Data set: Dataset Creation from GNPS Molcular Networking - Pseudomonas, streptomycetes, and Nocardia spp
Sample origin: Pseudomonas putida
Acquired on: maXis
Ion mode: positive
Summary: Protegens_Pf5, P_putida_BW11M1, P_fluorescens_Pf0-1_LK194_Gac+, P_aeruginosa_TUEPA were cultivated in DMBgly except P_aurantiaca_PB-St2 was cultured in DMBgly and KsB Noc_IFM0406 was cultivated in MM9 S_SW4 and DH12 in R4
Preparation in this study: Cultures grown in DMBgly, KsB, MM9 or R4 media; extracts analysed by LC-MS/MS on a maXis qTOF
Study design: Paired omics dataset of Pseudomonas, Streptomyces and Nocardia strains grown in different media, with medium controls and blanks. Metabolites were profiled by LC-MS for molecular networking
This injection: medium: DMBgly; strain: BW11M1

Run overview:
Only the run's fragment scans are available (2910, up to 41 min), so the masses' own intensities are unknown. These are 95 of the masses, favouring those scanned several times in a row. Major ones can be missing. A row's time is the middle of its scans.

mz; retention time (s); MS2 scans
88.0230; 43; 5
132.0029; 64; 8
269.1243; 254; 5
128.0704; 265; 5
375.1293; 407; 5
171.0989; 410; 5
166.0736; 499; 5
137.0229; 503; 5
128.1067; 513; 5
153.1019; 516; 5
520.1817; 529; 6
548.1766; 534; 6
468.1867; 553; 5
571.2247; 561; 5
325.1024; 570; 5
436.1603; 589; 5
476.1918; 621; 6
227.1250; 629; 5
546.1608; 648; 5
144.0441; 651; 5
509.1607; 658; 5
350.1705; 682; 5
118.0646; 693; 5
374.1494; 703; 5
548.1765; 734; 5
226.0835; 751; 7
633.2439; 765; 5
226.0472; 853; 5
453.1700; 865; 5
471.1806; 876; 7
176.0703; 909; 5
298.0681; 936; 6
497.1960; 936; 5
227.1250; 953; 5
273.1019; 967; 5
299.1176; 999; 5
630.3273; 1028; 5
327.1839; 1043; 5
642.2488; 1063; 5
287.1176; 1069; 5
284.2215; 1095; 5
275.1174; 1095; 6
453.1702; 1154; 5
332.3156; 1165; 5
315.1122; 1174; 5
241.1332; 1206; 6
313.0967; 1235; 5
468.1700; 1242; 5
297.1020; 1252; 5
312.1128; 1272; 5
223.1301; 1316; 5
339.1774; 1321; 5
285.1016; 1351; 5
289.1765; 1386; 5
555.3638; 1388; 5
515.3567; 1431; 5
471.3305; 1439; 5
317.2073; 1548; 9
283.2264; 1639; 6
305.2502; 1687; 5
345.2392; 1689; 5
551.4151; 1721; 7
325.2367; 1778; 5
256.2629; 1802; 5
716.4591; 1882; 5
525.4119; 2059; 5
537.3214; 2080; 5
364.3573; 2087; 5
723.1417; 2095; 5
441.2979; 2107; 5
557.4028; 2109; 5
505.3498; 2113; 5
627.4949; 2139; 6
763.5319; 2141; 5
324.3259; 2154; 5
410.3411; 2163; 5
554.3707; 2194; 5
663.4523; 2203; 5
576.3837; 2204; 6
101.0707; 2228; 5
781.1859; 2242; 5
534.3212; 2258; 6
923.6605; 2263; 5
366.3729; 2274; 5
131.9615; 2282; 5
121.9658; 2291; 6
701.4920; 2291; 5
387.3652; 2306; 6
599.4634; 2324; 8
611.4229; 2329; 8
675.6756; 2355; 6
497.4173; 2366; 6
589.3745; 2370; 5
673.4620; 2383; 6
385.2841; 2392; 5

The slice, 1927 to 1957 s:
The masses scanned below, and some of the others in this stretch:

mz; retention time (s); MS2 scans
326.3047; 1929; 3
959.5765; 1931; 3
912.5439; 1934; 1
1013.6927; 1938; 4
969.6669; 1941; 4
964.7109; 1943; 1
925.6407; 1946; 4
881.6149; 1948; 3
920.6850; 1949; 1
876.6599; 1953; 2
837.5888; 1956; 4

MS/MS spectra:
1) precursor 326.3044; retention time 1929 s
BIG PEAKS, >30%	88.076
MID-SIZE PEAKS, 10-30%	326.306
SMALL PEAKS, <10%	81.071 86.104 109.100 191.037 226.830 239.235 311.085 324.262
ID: Composition C20H40NO2+; not identified further. This scan alone may not settle the call. (p = 0.98).
Assigned peaks: 81.071 C6H9+; 88.076 C4H10NO+; 326.306 C20H40NO2+ precursor

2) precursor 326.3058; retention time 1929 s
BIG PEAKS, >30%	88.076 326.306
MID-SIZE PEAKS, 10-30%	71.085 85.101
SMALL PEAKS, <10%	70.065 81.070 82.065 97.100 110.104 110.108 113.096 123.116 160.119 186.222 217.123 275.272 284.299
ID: Composition C20H40NO2+; not identified further. (p = 1.00).
Possible structures for C20H39NO2 [M+H]+ (probability): 1-morpholin-4-ylhexadecan-1-one, CCCCCCCCCCCCCCCC(=O)N1CCOCC1: 0.10; other: 0.90
Assigned peaks: 70.065 C4H8N+; 71.085 C5H11+; 81.070 C6H9+; 82.065 C5H8N+; 85.101 C6H13+; 88.076 C4H10NO+; 113.096 C7H13O+; 326.306 C20H40NO2+ precursor

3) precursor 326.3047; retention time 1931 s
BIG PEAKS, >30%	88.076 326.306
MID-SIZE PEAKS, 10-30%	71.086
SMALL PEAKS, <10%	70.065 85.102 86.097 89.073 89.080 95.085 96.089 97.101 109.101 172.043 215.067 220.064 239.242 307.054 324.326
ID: Composition C20H40NO2+; not identified further. (p = 1.00).
Assigned peaks: 70.065 C4H8N+; 71.086 C5H11+; 88.076 C4H10NO+; 95.085 C7H11+; 326.306 C20H40NO2+ precursor

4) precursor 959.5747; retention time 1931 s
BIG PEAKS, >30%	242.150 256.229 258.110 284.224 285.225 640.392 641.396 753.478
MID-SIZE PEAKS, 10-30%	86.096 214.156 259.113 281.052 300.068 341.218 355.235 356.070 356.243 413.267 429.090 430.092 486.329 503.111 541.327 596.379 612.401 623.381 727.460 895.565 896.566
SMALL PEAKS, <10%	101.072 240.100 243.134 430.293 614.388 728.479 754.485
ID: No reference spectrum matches. Formula: undetermined. Neutral losses: CH2O2 + H2O to 895.565. By mass alone: 101.072 C4H9N2O+, 86.096 C5H12N+. Possible markers: 86.096 (leucine or isoleucine immonium).

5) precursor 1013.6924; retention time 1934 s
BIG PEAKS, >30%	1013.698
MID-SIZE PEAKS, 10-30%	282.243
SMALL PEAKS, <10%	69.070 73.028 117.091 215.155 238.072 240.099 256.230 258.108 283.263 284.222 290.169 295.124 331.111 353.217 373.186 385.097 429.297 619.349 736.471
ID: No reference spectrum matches. Formula: undetermined. By mass alone: 73.028 C3H5O2+, 69.070 C5H9+.

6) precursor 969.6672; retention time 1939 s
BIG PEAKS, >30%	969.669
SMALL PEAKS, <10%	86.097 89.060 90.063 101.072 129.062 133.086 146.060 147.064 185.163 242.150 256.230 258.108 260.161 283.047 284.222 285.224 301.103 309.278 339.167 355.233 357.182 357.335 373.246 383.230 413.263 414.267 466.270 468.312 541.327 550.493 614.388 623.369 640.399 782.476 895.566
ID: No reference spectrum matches. Formula: undetermined. By mass alone: 101.072 C4H9N2O+, 89.060 C4H9O2+, 86.097 C5H12N+. Possible markers: 89.060 (polyethylene glycol unit).

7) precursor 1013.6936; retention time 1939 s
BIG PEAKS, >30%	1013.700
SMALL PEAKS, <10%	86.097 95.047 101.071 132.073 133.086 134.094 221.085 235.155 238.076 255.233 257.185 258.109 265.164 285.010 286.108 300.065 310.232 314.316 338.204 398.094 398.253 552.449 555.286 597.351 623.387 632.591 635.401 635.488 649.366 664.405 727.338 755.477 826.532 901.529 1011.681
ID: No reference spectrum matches. Formula: undetermined. By mass alone: 133.086 C6H13O3+, 101.071 C4H9N2O+, 86.097 C5H12N+. Possible markers: 133.086 (polyethylene glycol unit), 86.097 (leucine or isoleucine immonium).

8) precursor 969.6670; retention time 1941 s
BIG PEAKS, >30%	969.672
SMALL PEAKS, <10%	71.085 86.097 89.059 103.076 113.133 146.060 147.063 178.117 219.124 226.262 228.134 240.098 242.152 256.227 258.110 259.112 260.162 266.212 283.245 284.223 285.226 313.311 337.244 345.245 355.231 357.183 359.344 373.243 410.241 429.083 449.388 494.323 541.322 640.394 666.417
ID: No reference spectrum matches. Formula: undetermined. By mass alone: 113.133 C8H17+, 103.076 C5H11O2+, 86.097 C5H12N+. Possible markers: 86.097 (leucine or isoleucine immonium).

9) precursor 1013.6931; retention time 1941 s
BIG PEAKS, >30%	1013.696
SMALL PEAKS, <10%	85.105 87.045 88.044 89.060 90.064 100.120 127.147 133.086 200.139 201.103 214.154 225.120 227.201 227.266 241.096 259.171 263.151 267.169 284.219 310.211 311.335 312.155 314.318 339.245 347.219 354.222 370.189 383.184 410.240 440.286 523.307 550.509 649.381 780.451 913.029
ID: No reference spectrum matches. Formula: undetermined. By mass alone: 133.086 C6H13O3+, 89.060 C4H9O2+, 87.045 C4H7O2+. Possible markers: 133.086 (polyethylene glycol unit), 89.060 (polyethylene glycol unit).

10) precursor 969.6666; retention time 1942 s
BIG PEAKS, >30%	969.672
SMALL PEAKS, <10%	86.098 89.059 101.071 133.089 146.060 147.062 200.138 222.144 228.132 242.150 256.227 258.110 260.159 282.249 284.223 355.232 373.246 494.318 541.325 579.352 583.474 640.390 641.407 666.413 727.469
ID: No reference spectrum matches. Formula: undetermined. By mass alone: 101.071 C4H9N2O+, 89.059 C4H9O2+. Possible markers: 89.059 (polyethylene glycol unit).

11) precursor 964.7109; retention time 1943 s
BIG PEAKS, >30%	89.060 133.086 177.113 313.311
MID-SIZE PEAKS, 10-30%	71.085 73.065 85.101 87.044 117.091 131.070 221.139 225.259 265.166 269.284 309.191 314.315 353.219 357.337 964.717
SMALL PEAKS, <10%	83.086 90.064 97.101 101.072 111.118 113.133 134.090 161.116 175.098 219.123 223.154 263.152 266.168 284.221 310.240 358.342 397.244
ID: Tentatively CCCCCCCCCCCCCCCCOCCOCCOCCOCCOCCOCCOCCOCCOCCOCCOCCOCCOCCOCCOCCOCCO or a related isomer (C48H98O17, [M+NH4]+). (p = 0.51).
Possible structures for C48H98O17 [M+NH4]+ (probability): CCCCCCCCCCCCCCCCOCCOCCOCCOCCOCCOCCOCCOCCOCCOCCOCCOCCOCCOCCOCCOCCO: 0.26; other: 0.74
Assigned peaks: 71.085 C5H11+; 73.065 C4H9O+; 83.086 C6H11+; 85.101 C6H13+; 87.044 C4H7O2+; 89.060 C4H9O2+; 97.101 C7H13+; 111.118 C8H15+; 113.133 C8H17+; 117.091 C6H13O2+; 131.070 C6H11O3+; 133.086 C6H13O3+; 175.098 C8H15O4+; 177.113 C8H17O4+; 219.123 C10H19O5+; 221.139 C10H21O5+; 223.154 C10H23O5+; 225.259 C16H33+; 265.166 C12H25O6+; 269.284 C18H37O+; 309.191 C14H29O7+; 313.311 C20H41O2+; 353.219 C16H33O8+; 357.337 C22H45O3+; 397.244 C18H37O9+; 964.717 C48H102NO17+ precursor

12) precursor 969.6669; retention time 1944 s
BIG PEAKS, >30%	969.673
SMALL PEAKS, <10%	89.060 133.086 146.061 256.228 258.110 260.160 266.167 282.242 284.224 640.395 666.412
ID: Elutes with scan 11, and together they fit one molecule, C48H98O17, as [M+NH4]+ there and [M+Na]+ here. So this ion is probably C48H98NaO17+.

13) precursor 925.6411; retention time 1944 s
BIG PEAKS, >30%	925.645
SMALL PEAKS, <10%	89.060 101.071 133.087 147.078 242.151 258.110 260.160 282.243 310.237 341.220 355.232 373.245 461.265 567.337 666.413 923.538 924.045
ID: Best ion formula, uncertain: C46H94NaO16+. This ion alone may not settle the call.

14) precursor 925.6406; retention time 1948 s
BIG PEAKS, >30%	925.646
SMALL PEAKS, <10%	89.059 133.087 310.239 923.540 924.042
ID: Best ion formula, uncertain: C46H94NaO16+. This ion alone may not settle the call.

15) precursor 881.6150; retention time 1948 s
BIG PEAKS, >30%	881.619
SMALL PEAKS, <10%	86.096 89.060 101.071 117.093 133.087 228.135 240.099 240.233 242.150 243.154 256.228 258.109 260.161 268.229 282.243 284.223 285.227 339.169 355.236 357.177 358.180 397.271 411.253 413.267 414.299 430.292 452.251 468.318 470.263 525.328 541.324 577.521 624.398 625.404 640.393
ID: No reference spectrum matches. Formula: undetermined. By mass alone: 101.071 C4H9N2O+, 89.060 C4H9O2+, 86.096 C5H12N+. Possible markers: 89.060 (polyethylene glycol unit), 86.096 (leucine or isoleucine immonium).

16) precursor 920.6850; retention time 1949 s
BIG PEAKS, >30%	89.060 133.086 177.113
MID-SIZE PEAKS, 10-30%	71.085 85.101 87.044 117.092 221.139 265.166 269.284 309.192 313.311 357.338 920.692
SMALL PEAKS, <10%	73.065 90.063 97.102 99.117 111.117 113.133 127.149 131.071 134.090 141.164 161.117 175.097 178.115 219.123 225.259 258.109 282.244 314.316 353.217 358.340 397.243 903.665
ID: Likely formula C46H94O16 ([M+NH4]+, ion C46H98NO16+). (p = 0.80).
Possible structures for C46H94O16 [M+NH4]+ (probability): CCCCCCCCCCCCCCCCOCCOCCOCCOCCOCCOCCOCCOCCOCCOCCOCCOCCOCCOCCOCCO: 0.22; other: 0.78
Assigned peaks: 71.085 C5H11+; 73.065 C4H9O+; 85.101 C6H13+; 87.044 C4H7O2+; 89.060 C4H9O2+; 97.102 C7H13+; 99.117 C7H15+; 111.117 C8H15+; 113.133 C8H17+; 117.092 C6H13O2+; 127.149 C9H19+; 131.071 C6H11O3+; 133.086 C6H13O3+; 141.164 C10H21+; 161.117 C8H17O3+; 175.097 C8H15O4+; 177.113 C8H17O4+; 219.123 C10H19O5+; 221.139 C10H21O5+; 225.259 C16H33+; 265.166 C12H25O6+; 269.284 C18H37O+; 282.244 C17H32NO2+; 309.192 C14H29O7+; 313.311 C20H41O2+; 353.217 C16H33O8+; 357.338 C22H45O3+; 397.243 C18H37O9+; 903.665 C46H95O16+ (loss of NH3); 920.692 C46H98NO16+ precursor

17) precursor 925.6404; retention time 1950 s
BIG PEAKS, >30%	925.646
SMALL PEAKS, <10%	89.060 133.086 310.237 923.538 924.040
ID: Appears at about the same time as scan 16, and the two masses fit one molecule, C46H94O16, as [M+NH4]+ there and [M+Na]+ here. That would make the ion C46H94NaO16+.

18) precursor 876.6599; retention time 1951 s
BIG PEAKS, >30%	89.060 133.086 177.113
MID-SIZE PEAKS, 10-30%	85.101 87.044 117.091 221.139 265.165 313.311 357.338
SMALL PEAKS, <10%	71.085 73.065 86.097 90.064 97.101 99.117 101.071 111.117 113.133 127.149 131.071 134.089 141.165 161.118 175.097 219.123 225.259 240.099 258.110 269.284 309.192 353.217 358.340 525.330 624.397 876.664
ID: Tentatively CCCCCCCCCCCCCCCCOCCOCCOCCOCCOCCOCCOCCOCCOCCOCCOCCOCCOCCOCCO or a related isomer (C44H90O15, [M+NH4]+). (p = 0.52). Class: Organooxygen compounds.
Possible structures for C44H90O15 [M+NH4]+ (probability): CCCCCCCCCCCCCCCCOCCOCCOCCOCCOCCOCCOCCOCCOCCOCCOCCOCCOCCOCCO: 0.43; other: 0.57
Assigned peaks: 71.085 C5H11+; 73.065 C4H9O+; 85.101 C6H13+; 87.044 C4H7O2+; 89.060 C4H9O2+; 97.101 C7H13+; 99.117 C7H15+; 111.117 C8H15+; 113.133 C8H17+; 117.091 C6H13O2+; 127.149 C9H19+; 131.071 C6H11O3+; 133.086 C6H13O3+; 141.165 C10H21+; 161.118 C8H17O3+; 175.097 C8H15O4+; 177.113 C8H17O4+; 219.123 C10H19O5+; 221.139 C10H21O5+; 225.259 C16H33+; 265.165 C12H25O6+; 269.284 C18H37O+; 309.192 C14H29O7+; 313.311 C20H41O2+; 353.217 C16H33O8+; 357.338 C22H45O3+; 876.664 C44H94NO15+ precursor

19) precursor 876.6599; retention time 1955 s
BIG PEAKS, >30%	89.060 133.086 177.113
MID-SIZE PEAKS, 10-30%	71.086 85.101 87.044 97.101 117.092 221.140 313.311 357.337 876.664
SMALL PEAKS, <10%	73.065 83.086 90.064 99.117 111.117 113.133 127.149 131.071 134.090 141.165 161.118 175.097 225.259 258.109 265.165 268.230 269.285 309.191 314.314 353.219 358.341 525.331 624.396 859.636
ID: Tentatively CCCCCCCCCCCCCCCCOCCOCCOCCOCCOCCOCCOCCOCCOCCOCCOCCOCCOCCOCCO or a related isomer (C44H90O15, [M+NH4]+). (p = 0.52). Class: Organooxygen compounds.
Possible structures for C44H90O15 [M+NH4]+ (probability): CCCCCCCCCCCCCCCCOCCOCCOCCOCCOCCOCCOCCOCCOCCOCCOCCOCCOCCOCCO: 0.43; other: 0.57
Assigned peaks: 71.086 C5H11+; 73.065 C4H9O+; 83.086 C6H11+; 85.101 C6H13+; 87.044 C4H7O2+; 89.060 C4H9O2+; 97.101 C7H13+; 99.117 C7H15+; 111.117 C8H15+; 113.133 C8H17+; 117.092 C6H13O2+; 127.149 C9H19+; 131.071 C6H11O3+; 133.086 C6H13O3+; 141.165 C10H21+; 161.118 C8H17O3+; 177.113 C8H17O4+; 221.140 C10H21O5+; 225.259 C16H33+; 265.165 C12H25O6+; 269.285 C18H37O+; 309.191 C14H29O7+; 313.311 C20H41O2+; 353.219 C16H33O8+; 357.337 C22H45O3+; 859.636 C44H91O15+ (loss of NH3); 876.664 C44H94NO15+ precursor

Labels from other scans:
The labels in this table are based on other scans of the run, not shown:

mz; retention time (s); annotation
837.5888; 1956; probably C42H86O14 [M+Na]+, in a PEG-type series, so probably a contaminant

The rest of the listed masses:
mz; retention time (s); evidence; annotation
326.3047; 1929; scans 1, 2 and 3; probably C20H40NO2+
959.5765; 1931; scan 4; no label
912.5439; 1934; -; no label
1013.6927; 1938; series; likely a PEG-type polymer or detergent, one of a series 44.026 Da apart in neutral mass
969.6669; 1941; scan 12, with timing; probably [M+Na]+ of the molecule that gives 964.7109 (C48H98O17), usually a lab contaminant
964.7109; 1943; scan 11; tentatively CCCCCCCCCCCCCCCCOCCOCCOCCOCCOCCOCCOCCOCCOCCOCCOCCOCCOCCOCCOCCOCCO or an isomer, C48H98O17 [M+NH4]+, usually a lab contaminant
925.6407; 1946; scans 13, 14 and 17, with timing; probably [M+Na]+ of the molecule that gives 920.6850 (C46H94O16), in a PEG-type series, so probably a contaminant
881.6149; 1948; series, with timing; probably [M+Na]+ of the molecule that gives 876.6599 (C44H90O15), usually a lab contaminant
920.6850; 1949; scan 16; probably C46H94O16 [M+NH4]+, in a PEG-type series, so probably a contaminant
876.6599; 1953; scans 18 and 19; tentatively CCCCCCCCCCCCCCCCOCCOCCOCCOCCOCCOCCOCCOCCOCCOCCOCCOCCOCCOCCO or an isomer, C44H90O15 [M+NH4]+, usually a lab contaminant

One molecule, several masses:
- At 1943 s, 2 masses probably come from one molecule, tentatively CCCCCCCCCCCCCCCCOCCOCCOCCOCCOCCOCCOCCOCCOCCOCCOCCOCCOCCOCCOCCOCCO or an isomer (C48H98O17), usually a lab contaminant: 964.7109 [M+NH4]+ and 969.6669 [M+Na]+.
- At 1949 s, 2 masses probably come from one molecule, C46H94O16, in a PEG-type series, so probably a contaminant: 920.6850 [M+NH4]+ and 925.6407 [M+Na]+.
- At 1953 s, 2 masses probably come from one molecule, tentatively CCCCCCCCCCCCCCCCOCCOCCOCCOCCOCCOCCOCCOCCOCCOCCOCCOCCOCCOCCO or an isomer (C44H90O15), usually a lab contaminant: 876.6599 [M+NH4]+ and 881.6149 [M+Na]+.